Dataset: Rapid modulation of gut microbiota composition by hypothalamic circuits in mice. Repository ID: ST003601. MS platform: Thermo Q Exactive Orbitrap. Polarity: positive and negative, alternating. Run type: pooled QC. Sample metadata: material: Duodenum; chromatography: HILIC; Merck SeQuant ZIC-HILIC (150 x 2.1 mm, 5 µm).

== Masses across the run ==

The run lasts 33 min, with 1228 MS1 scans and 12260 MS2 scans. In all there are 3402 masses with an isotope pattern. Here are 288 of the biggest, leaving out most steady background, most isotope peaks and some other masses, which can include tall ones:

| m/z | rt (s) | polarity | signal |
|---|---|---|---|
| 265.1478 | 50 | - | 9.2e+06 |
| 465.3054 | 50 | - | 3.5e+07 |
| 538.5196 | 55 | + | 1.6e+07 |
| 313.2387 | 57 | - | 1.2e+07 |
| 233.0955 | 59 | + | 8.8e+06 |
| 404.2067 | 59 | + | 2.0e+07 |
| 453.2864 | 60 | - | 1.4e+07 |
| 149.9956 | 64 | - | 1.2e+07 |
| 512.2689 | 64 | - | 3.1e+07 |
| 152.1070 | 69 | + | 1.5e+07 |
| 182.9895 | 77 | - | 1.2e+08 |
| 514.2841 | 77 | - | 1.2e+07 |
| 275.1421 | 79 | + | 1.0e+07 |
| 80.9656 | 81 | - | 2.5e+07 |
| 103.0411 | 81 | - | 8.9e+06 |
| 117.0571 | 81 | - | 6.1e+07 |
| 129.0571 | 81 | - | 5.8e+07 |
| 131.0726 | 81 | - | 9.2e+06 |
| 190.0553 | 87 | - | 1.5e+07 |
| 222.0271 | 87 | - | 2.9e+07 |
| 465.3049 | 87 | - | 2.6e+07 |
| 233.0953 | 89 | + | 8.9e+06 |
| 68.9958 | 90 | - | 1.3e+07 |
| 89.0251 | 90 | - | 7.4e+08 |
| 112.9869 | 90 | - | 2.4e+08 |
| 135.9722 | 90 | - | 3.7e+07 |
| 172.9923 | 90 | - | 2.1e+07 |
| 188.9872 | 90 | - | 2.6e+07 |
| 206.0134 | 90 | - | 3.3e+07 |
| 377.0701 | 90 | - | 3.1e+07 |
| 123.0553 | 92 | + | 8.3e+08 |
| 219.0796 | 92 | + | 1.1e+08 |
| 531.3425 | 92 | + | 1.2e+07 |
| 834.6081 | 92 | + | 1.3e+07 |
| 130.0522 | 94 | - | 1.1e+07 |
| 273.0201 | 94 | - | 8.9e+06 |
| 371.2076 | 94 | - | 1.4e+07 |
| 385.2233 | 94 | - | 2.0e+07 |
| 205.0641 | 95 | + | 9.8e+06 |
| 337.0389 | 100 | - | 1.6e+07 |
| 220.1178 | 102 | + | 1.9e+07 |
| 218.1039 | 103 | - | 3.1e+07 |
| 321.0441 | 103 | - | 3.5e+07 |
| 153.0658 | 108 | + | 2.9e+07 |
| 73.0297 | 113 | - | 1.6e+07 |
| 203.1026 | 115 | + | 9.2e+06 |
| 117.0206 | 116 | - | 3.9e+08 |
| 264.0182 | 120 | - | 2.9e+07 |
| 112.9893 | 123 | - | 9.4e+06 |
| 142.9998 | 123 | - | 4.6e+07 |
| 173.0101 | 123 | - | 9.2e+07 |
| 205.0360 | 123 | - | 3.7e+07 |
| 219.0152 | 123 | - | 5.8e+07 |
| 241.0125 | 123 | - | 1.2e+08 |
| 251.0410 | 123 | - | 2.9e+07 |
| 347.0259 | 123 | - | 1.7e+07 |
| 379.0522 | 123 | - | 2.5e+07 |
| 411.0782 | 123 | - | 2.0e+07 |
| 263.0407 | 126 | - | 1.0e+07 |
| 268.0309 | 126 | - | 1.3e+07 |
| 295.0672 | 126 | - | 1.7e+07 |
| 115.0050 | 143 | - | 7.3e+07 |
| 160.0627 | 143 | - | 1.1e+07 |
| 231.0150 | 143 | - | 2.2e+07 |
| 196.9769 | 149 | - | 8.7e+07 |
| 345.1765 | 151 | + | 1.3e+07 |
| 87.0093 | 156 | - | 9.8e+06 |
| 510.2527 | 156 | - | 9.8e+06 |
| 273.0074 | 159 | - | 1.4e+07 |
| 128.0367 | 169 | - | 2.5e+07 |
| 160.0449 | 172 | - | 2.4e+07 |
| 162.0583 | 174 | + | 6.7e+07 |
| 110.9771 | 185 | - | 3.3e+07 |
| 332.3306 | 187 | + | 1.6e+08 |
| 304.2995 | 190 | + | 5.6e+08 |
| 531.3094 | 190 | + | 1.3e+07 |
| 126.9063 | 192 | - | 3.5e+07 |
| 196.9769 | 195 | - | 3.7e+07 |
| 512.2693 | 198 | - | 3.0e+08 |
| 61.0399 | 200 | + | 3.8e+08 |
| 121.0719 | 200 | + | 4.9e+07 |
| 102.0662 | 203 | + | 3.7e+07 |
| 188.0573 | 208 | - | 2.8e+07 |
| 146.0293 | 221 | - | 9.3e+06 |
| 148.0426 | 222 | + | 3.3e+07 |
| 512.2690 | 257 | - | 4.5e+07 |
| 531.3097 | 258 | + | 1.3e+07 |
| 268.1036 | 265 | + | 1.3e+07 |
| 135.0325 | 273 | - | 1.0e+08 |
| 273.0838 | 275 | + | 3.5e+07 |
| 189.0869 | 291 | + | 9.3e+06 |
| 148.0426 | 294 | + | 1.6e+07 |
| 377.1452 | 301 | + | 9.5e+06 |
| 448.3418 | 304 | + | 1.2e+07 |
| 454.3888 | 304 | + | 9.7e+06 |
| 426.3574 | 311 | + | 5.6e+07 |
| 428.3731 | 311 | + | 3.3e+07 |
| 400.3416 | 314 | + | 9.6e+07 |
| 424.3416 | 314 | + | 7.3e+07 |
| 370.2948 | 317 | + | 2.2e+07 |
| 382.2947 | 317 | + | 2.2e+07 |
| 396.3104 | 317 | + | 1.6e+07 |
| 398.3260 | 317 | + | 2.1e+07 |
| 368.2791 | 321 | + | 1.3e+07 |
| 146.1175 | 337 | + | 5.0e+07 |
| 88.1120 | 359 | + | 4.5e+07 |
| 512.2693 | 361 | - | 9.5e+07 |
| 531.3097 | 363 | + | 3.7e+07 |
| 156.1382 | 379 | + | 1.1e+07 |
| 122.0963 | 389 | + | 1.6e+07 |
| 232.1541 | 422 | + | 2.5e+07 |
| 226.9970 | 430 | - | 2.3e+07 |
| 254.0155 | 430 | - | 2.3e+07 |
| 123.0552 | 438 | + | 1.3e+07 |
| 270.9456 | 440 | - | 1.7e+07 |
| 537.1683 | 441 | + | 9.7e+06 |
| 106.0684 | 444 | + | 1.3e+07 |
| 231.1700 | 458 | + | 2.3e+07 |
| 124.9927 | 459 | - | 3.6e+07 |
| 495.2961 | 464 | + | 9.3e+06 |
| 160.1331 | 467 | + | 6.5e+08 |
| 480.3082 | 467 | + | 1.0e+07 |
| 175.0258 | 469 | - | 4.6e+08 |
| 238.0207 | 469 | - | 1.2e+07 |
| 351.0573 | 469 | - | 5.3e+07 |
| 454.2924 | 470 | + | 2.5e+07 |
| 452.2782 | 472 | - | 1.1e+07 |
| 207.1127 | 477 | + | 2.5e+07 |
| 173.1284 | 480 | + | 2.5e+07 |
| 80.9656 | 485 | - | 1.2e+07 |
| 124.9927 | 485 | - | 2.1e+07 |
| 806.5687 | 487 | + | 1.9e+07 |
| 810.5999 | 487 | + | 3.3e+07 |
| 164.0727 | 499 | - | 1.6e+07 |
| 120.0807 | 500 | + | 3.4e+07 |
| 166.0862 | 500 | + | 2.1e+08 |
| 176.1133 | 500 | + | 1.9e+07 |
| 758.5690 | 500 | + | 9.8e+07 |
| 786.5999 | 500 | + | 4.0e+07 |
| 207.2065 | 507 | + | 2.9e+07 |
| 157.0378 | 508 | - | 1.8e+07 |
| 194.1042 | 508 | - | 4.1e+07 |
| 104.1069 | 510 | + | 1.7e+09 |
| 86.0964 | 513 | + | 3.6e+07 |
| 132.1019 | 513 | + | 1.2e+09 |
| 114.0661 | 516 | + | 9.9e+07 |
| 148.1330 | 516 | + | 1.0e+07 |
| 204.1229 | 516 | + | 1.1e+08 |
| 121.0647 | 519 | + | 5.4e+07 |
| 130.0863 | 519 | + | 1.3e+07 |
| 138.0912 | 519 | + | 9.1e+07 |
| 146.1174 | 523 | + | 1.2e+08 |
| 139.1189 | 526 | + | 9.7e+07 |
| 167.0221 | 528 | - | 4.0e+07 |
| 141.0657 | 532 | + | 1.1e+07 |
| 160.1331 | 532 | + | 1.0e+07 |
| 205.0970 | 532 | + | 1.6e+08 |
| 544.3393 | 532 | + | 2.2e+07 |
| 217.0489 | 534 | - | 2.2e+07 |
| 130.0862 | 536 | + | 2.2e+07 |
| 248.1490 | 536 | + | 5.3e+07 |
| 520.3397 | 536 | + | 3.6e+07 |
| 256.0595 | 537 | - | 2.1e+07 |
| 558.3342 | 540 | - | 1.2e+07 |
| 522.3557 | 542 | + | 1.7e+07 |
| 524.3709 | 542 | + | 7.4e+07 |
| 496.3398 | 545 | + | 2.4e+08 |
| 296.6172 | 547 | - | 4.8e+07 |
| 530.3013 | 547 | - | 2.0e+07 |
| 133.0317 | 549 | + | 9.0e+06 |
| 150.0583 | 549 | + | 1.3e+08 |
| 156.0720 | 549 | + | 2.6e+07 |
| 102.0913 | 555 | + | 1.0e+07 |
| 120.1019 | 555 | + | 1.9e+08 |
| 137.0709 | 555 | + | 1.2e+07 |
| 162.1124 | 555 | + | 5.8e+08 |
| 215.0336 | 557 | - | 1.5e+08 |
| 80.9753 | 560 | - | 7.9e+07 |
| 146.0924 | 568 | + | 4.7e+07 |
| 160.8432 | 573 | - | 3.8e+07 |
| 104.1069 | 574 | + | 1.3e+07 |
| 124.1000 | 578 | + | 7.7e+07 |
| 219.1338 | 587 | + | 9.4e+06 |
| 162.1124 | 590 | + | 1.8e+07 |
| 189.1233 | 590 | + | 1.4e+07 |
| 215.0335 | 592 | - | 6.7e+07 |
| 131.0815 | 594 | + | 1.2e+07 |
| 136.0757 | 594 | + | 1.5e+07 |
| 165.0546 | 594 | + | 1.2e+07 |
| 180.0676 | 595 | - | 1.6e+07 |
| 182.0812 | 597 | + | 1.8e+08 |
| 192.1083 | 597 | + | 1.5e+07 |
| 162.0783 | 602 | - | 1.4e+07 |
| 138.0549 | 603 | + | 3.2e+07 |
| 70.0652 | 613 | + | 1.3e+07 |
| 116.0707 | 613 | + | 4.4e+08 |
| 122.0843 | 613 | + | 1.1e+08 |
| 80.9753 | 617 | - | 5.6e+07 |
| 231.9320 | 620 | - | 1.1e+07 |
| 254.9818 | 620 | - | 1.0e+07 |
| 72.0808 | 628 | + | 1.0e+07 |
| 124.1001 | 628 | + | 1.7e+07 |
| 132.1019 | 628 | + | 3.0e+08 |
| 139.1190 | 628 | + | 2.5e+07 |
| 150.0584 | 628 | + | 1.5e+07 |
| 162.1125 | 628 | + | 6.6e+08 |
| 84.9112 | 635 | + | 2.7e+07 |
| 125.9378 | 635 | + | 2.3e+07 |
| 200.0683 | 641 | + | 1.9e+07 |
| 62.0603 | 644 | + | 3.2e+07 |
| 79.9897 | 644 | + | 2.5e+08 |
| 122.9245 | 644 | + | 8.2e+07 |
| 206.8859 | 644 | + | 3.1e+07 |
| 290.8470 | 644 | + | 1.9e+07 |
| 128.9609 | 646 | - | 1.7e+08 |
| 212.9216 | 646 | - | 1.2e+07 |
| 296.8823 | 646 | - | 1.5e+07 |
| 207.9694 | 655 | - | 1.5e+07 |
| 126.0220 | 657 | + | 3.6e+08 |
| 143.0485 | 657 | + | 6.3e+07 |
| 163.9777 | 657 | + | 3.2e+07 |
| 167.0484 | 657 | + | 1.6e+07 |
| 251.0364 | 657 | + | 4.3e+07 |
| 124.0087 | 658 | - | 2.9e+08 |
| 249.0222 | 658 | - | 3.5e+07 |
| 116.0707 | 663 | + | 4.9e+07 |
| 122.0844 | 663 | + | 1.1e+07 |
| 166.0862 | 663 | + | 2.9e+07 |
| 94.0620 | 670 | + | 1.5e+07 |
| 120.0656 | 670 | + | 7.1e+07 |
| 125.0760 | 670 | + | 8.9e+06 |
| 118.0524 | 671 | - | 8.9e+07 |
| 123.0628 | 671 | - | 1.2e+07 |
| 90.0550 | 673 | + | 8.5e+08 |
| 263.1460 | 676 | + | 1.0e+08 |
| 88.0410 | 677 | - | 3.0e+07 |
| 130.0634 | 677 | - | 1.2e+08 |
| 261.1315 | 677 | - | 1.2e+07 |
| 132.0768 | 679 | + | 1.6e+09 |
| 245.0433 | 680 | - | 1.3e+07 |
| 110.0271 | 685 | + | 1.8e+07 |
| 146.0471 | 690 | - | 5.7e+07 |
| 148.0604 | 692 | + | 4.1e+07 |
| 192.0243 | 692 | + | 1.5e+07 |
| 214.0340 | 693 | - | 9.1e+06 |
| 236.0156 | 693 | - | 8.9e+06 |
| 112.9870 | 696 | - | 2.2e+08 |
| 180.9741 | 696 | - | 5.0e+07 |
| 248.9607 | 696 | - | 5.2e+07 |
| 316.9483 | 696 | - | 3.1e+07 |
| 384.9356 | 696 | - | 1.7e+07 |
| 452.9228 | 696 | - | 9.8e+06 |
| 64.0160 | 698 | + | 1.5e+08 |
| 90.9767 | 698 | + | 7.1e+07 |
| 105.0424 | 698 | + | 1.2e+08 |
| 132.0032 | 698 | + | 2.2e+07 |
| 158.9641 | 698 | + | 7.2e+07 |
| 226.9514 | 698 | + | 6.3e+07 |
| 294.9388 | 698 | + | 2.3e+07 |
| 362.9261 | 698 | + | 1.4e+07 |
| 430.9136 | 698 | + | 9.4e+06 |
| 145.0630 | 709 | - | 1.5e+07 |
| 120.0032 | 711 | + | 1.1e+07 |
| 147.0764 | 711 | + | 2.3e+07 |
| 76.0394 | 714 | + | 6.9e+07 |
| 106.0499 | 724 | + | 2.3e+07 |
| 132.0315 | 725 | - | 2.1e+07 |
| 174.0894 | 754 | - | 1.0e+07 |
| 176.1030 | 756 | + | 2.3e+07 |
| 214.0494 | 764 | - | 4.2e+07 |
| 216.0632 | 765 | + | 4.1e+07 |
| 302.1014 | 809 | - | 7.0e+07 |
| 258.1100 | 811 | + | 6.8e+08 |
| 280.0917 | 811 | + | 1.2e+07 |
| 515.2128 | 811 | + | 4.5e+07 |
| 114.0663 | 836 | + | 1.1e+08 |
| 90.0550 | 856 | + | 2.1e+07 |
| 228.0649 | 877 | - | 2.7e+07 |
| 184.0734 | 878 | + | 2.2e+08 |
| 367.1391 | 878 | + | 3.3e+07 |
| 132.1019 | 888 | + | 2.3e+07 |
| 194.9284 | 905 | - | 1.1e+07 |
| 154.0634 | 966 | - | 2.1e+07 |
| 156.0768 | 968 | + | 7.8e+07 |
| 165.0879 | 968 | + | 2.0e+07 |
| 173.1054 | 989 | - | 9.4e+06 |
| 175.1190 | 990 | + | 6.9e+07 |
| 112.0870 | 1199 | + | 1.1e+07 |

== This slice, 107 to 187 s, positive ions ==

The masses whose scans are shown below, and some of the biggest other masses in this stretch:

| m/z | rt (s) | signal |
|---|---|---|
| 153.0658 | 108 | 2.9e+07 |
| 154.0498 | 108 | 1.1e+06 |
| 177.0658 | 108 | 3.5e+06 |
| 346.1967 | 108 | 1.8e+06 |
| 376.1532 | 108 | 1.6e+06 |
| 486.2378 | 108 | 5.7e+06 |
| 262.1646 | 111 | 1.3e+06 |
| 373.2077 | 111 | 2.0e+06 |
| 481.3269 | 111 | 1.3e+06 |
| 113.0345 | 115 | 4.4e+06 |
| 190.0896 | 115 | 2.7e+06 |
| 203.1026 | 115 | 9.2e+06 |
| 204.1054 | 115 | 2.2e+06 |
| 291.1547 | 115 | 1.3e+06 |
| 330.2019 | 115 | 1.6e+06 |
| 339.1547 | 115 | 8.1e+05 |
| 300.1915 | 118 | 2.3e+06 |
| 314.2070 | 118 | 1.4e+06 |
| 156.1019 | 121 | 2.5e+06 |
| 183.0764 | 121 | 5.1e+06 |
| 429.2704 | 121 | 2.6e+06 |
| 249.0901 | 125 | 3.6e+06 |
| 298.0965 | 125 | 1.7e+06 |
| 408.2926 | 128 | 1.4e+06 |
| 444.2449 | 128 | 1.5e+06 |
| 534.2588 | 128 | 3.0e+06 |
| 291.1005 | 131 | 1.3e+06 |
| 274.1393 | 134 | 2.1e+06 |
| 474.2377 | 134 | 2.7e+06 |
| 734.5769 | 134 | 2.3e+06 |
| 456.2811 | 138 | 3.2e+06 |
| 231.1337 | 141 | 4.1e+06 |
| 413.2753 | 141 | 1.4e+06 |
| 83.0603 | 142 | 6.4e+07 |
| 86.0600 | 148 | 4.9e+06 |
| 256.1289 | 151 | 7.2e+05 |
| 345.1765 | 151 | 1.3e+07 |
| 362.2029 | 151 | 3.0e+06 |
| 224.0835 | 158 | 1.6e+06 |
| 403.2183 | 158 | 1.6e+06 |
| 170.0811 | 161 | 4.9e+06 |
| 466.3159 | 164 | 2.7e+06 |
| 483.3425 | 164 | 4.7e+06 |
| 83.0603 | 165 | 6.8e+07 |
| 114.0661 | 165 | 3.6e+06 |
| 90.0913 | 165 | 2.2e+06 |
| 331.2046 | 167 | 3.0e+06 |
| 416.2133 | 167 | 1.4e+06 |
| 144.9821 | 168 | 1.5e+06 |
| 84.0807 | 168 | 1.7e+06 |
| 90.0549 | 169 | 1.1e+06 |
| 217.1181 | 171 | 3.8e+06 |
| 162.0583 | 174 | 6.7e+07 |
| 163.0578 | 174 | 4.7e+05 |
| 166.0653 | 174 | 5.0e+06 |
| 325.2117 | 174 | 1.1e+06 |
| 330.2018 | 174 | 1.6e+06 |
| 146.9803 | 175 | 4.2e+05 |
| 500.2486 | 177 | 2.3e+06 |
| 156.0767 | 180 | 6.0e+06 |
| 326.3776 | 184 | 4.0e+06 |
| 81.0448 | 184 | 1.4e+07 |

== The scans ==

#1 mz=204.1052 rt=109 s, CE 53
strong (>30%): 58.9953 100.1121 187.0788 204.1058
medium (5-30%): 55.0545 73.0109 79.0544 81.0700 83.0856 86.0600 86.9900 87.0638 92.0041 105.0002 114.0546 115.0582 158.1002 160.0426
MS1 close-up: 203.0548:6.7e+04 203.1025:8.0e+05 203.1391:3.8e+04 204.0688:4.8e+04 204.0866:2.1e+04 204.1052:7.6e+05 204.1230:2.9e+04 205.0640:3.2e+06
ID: Ion C9H18NO2S+, likely [M+H]+ of C9H17NO2S; structure open. (p = 0.95). Class: Carboxylic acids and derivatives.
Peaks: m/z 204.1058 precursor; m/z 187.0788 C9H15O2S+ (loss of NH3); m/z 160.0426 C6H10NO2S+ (loss of C3H8); m/z 158.1002 C8H16NS+ (loss of CH2O2); m/z 115.0582 C6H11S+ (loss of C3H7NO2); m/z 114.0546 C5H8NO2+ (loss of C4H10S); m/z 105.0002 C3H5O2S+ (loss of C6H13N); m/z 100.1121 C6H14N+ (loss of C3H4O2S); m/z 86.9900 C3H3OS+ (loss of C6H15NO); m/z 86.0600 C4H8NO+ (loss of C5H10OS); m/z 83.0856 C6H11+ (loss of C3H7NO2S); m/z 81.0700 C6H9+ (loss of C3H9NO2S); m/z 79.0544 C6H7+; m/z 73.0109 C3H5S+ (loss of C6H13NO2); m/z 58.9953 C2H3S+ (loss of C7H15NO2); m/z 55.0545 C4H7+ (loss of C5H11NO2S)
Chance of each structure for C9H17NO2S [M+H]+: 2-pentyl-1,3-thiazolidine-4-carboxylic acid, CCCCCC1NC(C(=O)O)CS1 (27%); 2-pentan-2-yl-1,3-thiazolidine-4-carboxylic acid, CCCC(C)C1NC(C(=O)O)CS1 (12%); CC(C)CCC1NC(C(=O)O)CS1 (in silico) (4%); CCC(C)CC1NC(C(=O)O)CS1 (in silico) (3%); other (54%)

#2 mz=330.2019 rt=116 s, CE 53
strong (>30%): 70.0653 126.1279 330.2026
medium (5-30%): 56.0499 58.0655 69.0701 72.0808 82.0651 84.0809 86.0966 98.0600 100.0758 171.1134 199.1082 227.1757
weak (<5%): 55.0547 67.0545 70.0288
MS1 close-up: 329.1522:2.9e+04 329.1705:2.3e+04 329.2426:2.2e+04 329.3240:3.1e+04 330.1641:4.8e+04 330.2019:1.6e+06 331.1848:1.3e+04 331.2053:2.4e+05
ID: Best formula C15H27N3O5 as [M+H]+; not identified further.
Peaks: m/z 330.2026 precursor; m/z 227.1757 C12H23N2O2+ (loss of C3H5NO3); m/z 199.1082 C9H15N2O3+ (loss of C6H13NO2); m/z 171.1134 C8H15N2O2+ (loss of C7H13NO3); m/z 126.1279 C8H16N+; m/z 100.0758 C5H10NO+; m/z 98.0600 C5H8NO+; m/z 86.0966 C5H12N+; m/z 84.0809 C5H10N+; m/z 82.0651 C5H8N+; m/z 72.0808 C4H10N+; m/z 70.0653 C4H8N+; m/z 70.0288 C3H4NO+; m/z 69.0701 C5H9+; m/z 67.0545 C5H7+; m/z 58.0655 C3H8N+; m/z 56.0499 C3H6N+; m/z 55.0547 C4H7+

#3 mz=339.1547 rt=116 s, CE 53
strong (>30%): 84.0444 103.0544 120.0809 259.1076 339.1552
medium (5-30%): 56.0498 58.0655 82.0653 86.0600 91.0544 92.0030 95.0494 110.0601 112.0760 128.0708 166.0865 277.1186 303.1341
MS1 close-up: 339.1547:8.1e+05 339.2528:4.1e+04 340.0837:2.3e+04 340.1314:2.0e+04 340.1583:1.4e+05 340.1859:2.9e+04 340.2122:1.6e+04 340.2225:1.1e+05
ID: Ion C16H23N2O6+, likely [M+H]+ of C16H22N2O6; structure open. (p = 0.73).
Peaks: m/z 339.1552 precursor; m/z 303.1341 C16H19N2O4+ (loss of 2 H2O); m/z 277.1186 C14H17N2O4+ (loss of C2H6O2); m/z 259.1076 C14H15N2O3+; m/z 166.0865 C9H12NO2+ (loss of C7H11NO4); m/z 128.0708 C6H10NO2+; m/z 120.0809 C8H10N+; m/z 112.0760 C6H10NO+; m/z 110.0601 C6H8NO+; m/z 103.0544 C8H7+; m/z 95.0494 C6H7O+; m/z 91.0544 C7H7+; m/z 86.0600 C4H8NO+; m/z 84.0444 C4H6NO+; m/z 82.0653 C5H8N+; m/z 58.0655 C3H8N+; m/z 56.0498 C3H6N+

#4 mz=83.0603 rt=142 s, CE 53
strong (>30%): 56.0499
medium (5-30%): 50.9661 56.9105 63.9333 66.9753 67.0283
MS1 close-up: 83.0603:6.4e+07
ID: Ion C4H7N2+, likely [M+H]+ of C4H6N2; structure open. (p = 0.95).
Peaks: m/z 67.0283 C3H3N2+ (loss of CH4); m/z 56.0499 C3H6N+ (loss of HCN)
Chance of each structure for C4H6N2 [M+H]+: Fomepizole, Cc1cn[nH]c1 (42%); 1-Methylimidazole, Cn1ccnc1 (6%); other (52%)

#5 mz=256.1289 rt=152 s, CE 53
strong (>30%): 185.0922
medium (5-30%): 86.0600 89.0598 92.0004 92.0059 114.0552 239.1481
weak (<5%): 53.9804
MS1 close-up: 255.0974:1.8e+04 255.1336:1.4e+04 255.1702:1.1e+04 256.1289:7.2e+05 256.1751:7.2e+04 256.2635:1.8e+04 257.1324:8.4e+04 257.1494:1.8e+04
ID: Best ion formula, uncertain: C11H18N3O4+. May be an in-source fragment. (p = 0.79).
Peaks: m/z 185.0922 C8H13N2O3+ (loss of C3H5NO); m/z 114.0552 C5H8NO2+ (loss of C6H10N2O2); m/z 92.0004 C4N2O+•; m/z 89.0598 C4H9O2+ (loss of C7H9N3O2); m/z 86.0600 C4H8NO+ (loss of C7H10N2O3)

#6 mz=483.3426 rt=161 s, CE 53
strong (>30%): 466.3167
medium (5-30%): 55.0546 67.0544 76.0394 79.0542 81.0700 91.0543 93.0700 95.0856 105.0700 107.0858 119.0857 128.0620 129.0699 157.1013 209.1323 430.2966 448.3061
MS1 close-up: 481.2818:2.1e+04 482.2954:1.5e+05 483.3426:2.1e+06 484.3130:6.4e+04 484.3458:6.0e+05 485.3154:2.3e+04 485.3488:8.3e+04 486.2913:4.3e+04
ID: Likely glycocholic acid, CC(CCC(=O)NCC(=O)O)C1CCC2C3C(O)CC4CC(O)CCC4(C)C3CC(O)C12C or a close isomer (C26H43NO6, [M+NH4]+). (p = 0.82). Class: Steroids and steroid derivatives.
Peaks: m/z 466.3167 C26H44NO6+ (loss of NH3); m/z 448.3061 C26H42NO5+ (loss of H2O + NH3); m/z 430.2966 C26H40NO4+ (loss of 2 H2O + NH3); m/z 209.1323 C16H17+; m/z 157.1013 C12H13+; m/z 129.0699 C10H9+; m/z 128.0620 C10H8+•; m/z 119.0857 C9H11+; m/z 107.0858 C8H11+; m/z 105.0700 C8H9+; m/z 95.0856 C7H11+; m/z 93.0700 C7H9+; m/z 91.0543 C7H7+; m/z 81.0700 C6H9+; m/z 79.0542 C6H7+; m/z 76.0394 C2H6NO2+; m/z 67.0544 C5H7+; m/z 55.0546 C4H7+
Chance of each structure for C26H43NO6 [M+NH4]+: glycocholic acid, CC(CCC(=O)NCC(=O)O)C1CCC2C3C(O)CC4CC(O)CCC4(C)C3CC(O)C12C (16%); CC(CCC(=O)O)C1CCC2C3C(O)CC4CC(NCC(=O)O)CCC4(C)C3CC(O)C12C (15%); glycohyocholic acid, CC(CCC(=O)NCC(=O)O)C1CCC2C3C(O)C(O)C4CC(O)CCC4(C)C3CCC12C (3%); other (66%)

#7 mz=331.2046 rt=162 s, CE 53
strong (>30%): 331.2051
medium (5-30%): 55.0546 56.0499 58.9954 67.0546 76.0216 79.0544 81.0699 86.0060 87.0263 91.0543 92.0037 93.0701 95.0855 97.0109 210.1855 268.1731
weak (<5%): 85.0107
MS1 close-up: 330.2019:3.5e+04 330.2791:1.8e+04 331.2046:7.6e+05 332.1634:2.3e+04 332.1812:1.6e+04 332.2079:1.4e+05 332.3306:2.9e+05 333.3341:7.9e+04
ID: Ion C16H31N2O3S+, likely [M+H]+ of C16H30N2O3S; structure open. (p = 0.80).
Peaks: m/z 331.2051 precursor; m/z 268.1731 C15H26NOS+ (loss of CH5NO2); m/z 210.1855 C13H24NO+ (loss of C3H7NO2S); m/z 97.0109 C5H5S+; m/z 95.0855 C7H11+; m/z 93.0701 C7H9+; m/z 91.0543 C7H7+; m/z 87.0263 C4H7S+; m/z 86.0060 C3H4NS+; m/z 85.0107 C4H5S+; m/z 81.0699 C6H9+; m/z 79.0544 C6H7+; m/z 76.0216 C2H6NS+; m/z 67.0546 C5H7+; m/z 58.9954 C2H3S+; m/z 56.0499 C3H6N+; m/z 55.0546 C4H7+

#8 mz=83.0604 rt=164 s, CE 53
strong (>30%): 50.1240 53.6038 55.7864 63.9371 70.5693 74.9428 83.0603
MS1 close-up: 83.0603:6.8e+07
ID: Ion formula C4H7N2+; adduct and structure open. This scan alone may not settle the call. Much of the strong signal is not assigned to this ion.

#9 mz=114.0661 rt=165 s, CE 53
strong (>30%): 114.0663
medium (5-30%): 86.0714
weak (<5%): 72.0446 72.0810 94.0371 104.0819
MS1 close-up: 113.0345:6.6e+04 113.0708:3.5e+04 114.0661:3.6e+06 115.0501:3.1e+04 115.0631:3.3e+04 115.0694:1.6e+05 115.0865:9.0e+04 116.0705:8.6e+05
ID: Ion C4H8N3O+, likely [M+H]+ of C4H7N3O; structure open. (p = 0.89).
Peaks: m/z 114.0663 precursor; m/z 86.0714 C3H8N3+ (loss of CO); m/z 72.0446 C3H6NO+ (loss of CH2N2)
Chance of each structure for C4H7N3O [M+H]+: Creatinine, Cn1cc(O)nc1N (30%); other (70%)

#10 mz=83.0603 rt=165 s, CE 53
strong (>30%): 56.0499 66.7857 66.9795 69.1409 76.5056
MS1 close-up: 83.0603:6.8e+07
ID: Ion formula C4H7N2+; adduct and structure open. This scan alone may not settle the call. Much of the strong signal is not assigned to this ion.

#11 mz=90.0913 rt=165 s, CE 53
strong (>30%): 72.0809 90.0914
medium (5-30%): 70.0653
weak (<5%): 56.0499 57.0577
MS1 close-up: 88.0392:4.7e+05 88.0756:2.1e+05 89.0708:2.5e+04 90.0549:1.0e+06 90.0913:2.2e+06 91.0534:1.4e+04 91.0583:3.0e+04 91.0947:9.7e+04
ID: [M+H]+ of C4H11NO, probably Dimethylethanolamine, CN(C)CCO. (p = 0.77). Class: Organonitrogen compounds.
Peaks: m/z 90.0914 precursor; m/z 72.0809 C4H10N+ (loss of H2O)
Chance of each structure for C4H11NO [M+H]+: Dimethylethanolamine, CN(C)CCO (77%); other (23%)

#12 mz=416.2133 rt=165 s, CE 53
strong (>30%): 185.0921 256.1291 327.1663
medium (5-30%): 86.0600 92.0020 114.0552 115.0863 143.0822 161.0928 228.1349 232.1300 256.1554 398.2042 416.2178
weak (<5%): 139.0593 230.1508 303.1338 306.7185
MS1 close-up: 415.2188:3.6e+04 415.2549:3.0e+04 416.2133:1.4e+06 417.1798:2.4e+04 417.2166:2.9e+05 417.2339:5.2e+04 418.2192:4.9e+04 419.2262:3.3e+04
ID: Ion C17H30N5O7+, likely [M+H]+ of C17H29N5O7; structure open. (p = 0.72).
Peaks: m/z 416.2178 precursor; m/z 398.2042 C17H28N5O6+ (loss of H2O); m/z 327.1663 C14H23N4O5+ (loss of C3H7NO2); m/z 303.1338 C16H19N2O4+; m/z 256.1291 C11H18N3O4+ (loss of C6H12N2O3); m/z 232.1300 C9H18N3O4+ (loss of C8H12N2O3); m/z 230.1508 C10H20N3O3+ (loss of C7H10N2O4); m/z 228.1349 C10H18N3O3+ (loss of C7H12N2O4); m/z 185.0921 C8H13N2O3+; m/z 161.0928 C6H13N2O3+; m/z 143.0822 C6H11N2O2+; m/z 115.0863 C5H11N2O+; m/z 114.0552 C5H8NO2+; m/z 86.0600 C4H8NO+

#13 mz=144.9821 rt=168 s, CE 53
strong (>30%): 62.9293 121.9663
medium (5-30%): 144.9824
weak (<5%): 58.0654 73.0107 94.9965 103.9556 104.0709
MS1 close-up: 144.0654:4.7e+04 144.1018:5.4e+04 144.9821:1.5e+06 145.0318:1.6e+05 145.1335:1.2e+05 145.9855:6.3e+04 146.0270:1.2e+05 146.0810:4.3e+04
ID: Reads as inorganic or metal-containing ion. (p = 0.80)

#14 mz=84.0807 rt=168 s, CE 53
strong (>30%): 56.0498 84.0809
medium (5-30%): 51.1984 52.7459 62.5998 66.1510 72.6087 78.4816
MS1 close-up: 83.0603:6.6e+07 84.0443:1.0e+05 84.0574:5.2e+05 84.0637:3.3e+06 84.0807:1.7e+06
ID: Ion formula C5H10N+; adduct and structure open. This scan alone may not settle the call. The spectrum may be mixed.

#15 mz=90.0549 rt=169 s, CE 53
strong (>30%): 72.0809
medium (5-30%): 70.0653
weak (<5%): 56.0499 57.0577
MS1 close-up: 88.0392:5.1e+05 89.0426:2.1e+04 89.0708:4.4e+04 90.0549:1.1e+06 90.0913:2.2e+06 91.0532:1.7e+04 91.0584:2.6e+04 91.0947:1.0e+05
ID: Ion formula C3H8NO2+; adduct and structure open. Much of the strong signal is not assigned to this ion. The spectrum may be mixed.

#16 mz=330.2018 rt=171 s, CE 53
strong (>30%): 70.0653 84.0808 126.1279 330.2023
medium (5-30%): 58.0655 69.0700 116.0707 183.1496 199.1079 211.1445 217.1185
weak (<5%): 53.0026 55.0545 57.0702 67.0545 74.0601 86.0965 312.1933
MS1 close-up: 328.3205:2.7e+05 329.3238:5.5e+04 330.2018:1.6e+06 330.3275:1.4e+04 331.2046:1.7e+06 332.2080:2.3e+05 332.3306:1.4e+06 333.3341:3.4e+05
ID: Fragments with one fitting formula: 126.1279 C8H16N+, 116.0707 C5H10NO2+, 86.0965 C5H12N+, 84.0808 C5H10N+, 70.0653 C4H8N+, 69.0700 C5H9+, 58.0655 C3H8N+.

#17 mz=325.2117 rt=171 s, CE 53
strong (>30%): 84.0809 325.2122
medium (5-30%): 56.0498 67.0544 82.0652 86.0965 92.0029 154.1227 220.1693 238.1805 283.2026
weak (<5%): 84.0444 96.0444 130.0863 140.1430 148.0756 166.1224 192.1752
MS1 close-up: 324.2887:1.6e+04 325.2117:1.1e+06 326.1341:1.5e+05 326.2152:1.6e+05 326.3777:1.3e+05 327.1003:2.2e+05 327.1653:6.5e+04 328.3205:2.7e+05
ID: Neutral losses: C2H2O to 283.2026. Candidate ion formulas, none certain: C17H29N2O4+, score 0.51. If C17H29N2O4+: peaks explained: 283.2026 C15H27N2O3+, 238.1805 C14H24NO2+, 220.1693 C14H22NO+, 192.1752 C13H22N+, 166.1224 C10H16NO+, 154.1227 C9H16NO+, 148.0756 C9H10NO+, 140.1430 C9H18N+, 130.0863 C6H12NO2+, 96.0444 C5H6NO+, 86.0965 C5H12N+, 84.0809 C5H10N+, 84.0444 C4H6NO+, 82.0652 C5H8N+, 67.0544 C5H7+, 56.0498 C3H6N+.

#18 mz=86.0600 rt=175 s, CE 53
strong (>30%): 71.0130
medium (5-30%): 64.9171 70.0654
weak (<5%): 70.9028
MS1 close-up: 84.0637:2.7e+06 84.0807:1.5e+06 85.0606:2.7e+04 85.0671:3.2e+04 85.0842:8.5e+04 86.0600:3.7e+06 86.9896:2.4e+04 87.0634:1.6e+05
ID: Best ion formula, uncertain: C4H8NO+. May be an in-source fragment. Much of the strong signal is not assigned to this ion.

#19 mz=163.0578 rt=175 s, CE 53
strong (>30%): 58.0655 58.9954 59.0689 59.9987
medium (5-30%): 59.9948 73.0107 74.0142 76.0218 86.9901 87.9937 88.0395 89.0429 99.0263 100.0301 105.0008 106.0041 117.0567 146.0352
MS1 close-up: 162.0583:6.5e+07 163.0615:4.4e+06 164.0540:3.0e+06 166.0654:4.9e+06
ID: Fragments with one fitting formula: 88.0395 C3H6NO2+, 58.0655 C3H8N+. The spectrum may be mixed.

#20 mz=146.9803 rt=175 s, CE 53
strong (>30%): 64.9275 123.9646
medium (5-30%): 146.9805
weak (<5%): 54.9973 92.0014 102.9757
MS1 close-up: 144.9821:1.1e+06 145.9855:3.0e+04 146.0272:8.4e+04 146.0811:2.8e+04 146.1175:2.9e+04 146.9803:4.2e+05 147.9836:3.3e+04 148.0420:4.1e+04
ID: Reads as inorganic or metal-containing ion. (p = 0.65)

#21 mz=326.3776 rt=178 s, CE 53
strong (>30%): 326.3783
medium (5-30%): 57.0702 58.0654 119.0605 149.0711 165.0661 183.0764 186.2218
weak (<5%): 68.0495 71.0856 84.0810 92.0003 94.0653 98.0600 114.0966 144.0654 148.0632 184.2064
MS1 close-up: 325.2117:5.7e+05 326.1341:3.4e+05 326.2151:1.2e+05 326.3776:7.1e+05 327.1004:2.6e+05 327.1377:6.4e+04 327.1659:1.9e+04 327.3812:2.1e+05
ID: Best ion formula, uncertain: C22H48N+. This scan alone may not settle the call.

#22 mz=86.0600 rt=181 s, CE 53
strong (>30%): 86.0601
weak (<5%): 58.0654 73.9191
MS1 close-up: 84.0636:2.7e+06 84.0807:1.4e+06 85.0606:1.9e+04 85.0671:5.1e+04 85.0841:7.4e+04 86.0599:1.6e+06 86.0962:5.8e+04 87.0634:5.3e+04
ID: Ion C4H8NO+, likely [M+H]+ of C4H7NO; structure open. This scan alone may not settle the call. (p = 0.81).
Peaks: m/z 86.0601 precursor; m/z 58.0654 C3H8N+ (loss of CO)
Chance of each structure for C4H7NO [M+H]+: 2-Pyrrolidinone, OC1=NCCC1 (15%); Methacrylamide, C=C(C)C(N)=O (6%); 3-ethylaziridin-2-one, CCC1NC1=O (5%); 3-iminobutan-2-one, CC(=N)C(C)=O (4%); other (70%)

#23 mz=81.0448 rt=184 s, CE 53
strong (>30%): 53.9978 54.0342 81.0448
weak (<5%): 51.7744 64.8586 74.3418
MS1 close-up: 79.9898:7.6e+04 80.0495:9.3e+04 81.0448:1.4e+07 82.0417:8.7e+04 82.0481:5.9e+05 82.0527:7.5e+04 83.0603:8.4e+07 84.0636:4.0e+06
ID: Ion C4H5N2+, likely [M+H]+ of C4H4N2; structure open. (p = 0.88).
Peaks: m/z 81.0448 precursor; m/z 54.0342 C3H4N+ (loss of HCN)
Chance of each structure for C4H4N2 [M+H]+: Pyrimidine, c1cncnc1 (15%); Pyridazine, c1ccnnc1 (7%); Pyrazine, c1cnccn1 (7%); other (71%)

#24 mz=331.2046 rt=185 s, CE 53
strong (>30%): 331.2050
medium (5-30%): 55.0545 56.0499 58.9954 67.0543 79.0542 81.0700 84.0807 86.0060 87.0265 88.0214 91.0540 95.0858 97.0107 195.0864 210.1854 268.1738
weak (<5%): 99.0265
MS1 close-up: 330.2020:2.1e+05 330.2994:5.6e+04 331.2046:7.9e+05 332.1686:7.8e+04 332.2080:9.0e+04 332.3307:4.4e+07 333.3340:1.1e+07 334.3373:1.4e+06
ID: Ion C16H31N2O3S+, likely [M+H]+ of C16H30N2O3S; structure open. (p = 0.78).
Peaks: m/z 331.2050 precursor; m/z 268.1738 C15H26NOS+ (loss of CH5NO2); m/z 210.1854 C13H24NO+ (loss of C3H7NO2S); m/z 99.0265 C5H7S+; m/z 97.0107 C5H5S+; m/z 95.0858 C7H11+; m/z 91.0540 C7H7+; m/z 88.0214 C3H6NS+; m/z 87.0265 C4H7S+; m/z 86.0060 C3H4NS+; m/z 84.0807 C5H10N+; m/z 81.0700 C6H9+; m/z 79.0542 C6H7+; m/z 67.0543 C5H7+; m/z 58.9954 C2H3S+; m/z 56.0499 C3H6N+; m/z 55.0545 C4H7+

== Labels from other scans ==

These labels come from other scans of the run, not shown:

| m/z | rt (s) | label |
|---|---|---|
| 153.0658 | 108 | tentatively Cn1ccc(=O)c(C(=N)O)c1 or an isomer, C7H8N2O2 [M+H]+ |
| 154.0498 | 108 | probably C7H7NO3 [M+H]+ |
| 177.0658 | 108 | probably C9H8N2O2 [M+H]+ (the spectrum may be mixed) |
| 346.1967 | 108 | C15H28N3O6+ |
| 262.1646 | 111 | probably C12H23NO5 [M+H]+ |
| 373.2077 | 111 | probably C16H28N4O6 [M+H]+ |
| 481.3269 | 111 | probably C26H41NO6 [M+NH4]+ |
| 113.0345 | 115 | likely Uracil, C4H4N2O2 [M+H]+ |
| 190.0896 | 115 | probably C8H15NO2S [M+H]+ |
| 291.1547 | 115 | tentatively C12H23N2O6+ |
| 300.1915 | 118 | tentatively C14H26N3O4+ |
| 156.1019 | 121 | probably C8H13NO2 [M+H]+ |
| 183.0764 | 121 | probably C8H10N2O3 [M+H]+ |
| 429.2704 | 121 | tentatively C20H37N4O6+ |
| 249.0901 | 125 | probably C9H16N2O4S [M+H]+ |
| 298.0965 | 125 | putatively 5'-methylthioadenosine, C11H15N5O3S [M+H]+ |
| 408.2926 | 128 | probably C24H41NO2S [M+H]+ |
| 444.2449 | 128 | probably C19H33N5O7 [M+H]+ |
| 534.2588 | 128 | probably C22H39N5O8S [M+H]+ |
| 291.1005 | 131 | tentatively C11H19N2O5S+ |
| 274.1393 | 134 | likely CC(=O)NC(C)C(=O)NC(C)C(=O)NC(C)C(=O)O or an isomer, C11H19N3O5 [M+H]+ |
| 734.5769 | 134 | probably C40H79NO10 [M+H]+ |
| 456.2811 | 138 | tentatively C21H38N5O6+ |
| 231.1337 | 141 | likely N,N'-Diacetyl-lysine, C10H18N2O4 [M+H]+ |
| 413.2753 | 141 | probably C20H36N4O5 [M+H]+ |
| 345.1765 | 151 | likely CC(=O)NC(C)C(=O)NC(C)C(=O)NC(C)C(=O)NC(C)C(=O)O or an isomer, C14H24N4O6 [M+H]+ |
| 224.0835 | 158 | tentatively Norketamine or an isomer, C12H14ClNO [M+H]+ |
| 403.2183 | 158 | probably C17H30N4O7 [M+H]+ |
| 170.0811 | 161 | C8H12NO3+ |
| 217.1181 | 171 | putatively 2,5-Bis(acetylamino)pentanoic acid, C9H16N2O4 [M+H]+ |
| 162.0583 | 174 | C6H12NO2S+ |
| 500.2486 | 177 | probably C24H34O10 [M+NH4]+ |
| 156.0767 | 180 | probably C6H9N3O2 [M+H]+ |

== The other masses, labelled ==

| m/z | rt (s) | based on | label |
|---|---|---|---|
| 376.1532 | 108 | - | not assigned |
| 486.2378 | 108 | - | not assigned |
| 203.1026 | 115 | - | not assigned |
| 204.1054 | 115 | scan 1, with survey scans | probably an isotope peak of 203.1026, and not the ion that its scan alone suggests |
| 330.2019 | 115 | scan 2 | probably C15H27N3O5 [M+H]+ |
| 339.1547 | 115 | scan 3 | probably C16H22N2O6 [M+H]+ |
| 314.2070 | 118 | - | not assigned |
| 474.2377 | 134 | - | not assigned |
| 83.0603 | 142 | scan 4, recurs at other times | probably C4H6N2 [M+H]+ (perhaps background, or a peak's tail) |
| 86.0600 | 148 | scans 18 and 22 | probably C4H7NO [M+H]+ |
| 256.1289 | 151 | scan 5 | tentatively C11H18N3O4+ |
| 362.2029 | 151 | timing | probably [M+NH4]+ of the molecule that gives 345.1765 (C14H24N4O6) |
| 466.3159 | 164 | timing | probably [M+H]+ of the molecule that gives 483.3425 (likely glycocholic acid or an isomer) |
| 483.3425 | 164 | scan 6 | likely glycocholic acid or an isomer, C26H43NO6 [M+NH4]+ |
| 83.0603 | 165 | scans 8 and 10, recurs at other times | probably C4H7N2+ (the spectrum may be mixed) (perhaps background, or a peak's tail) |
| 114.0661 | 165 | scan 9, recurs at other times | probably C4H7N3O [M+H]+ (perhaps background, or a peak's tail) |
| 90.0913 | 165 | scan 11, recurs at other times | likely Dimethylethanolamine, C4H11NO [M+H]+ (perhaps background, or a peak's tail) |
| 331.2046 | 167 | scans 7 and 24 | probably C16H30N2O3S [M+H]+ |
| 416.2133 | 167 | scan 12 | probably C17H29N5O7 [M+H]+ |
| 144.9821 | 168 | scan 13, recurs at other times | probably an inorganic or metal-containing ion (perhaps background, or a peak's tail) |
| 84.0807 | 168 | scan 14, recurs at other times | probably C5H10N+ (the spectrum may be mixed) (perhaps background, or a peak's tail) |
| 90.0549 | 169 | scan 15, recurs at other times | probably C3H8NO2+ (the spectrum may be mixed) (perhaps background, or a peak's tail) |
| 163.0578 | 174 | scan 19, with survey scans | probably an isotope peak of 162.0583 |
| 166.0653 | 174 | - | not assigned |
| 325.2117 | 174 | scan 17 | not assigned |
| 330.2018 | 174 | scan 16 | not assigned |
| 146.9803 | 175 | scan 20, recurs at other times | probably an inorganic or metal-containing ion (perhaps background, or a peak's tail) |
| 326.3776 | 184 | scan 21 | tentatively C22H48N+ |
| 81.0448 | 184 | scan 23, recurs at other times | probably C4H4N2 [M+H]+ (perhaps background, or a peak's tail) |

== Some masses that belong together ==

- At 151 s, 2 masses probably come from one molecule, likely CC(=O)NC(C)C(=O)NC(C)C(=O)NC(C)C(=O)NC(C)C(=O)O or an isomer (C14H24N4O6): 345.1765 [M+H]+ and 362.2029 [M+NH4]+.
- At 164 s, 2 masses probably come from one molecule, likely glycocholic acid or an isomer (C26H43NO6): 483.3425 [M+NH4]+ and 466.3159 [M+H]+.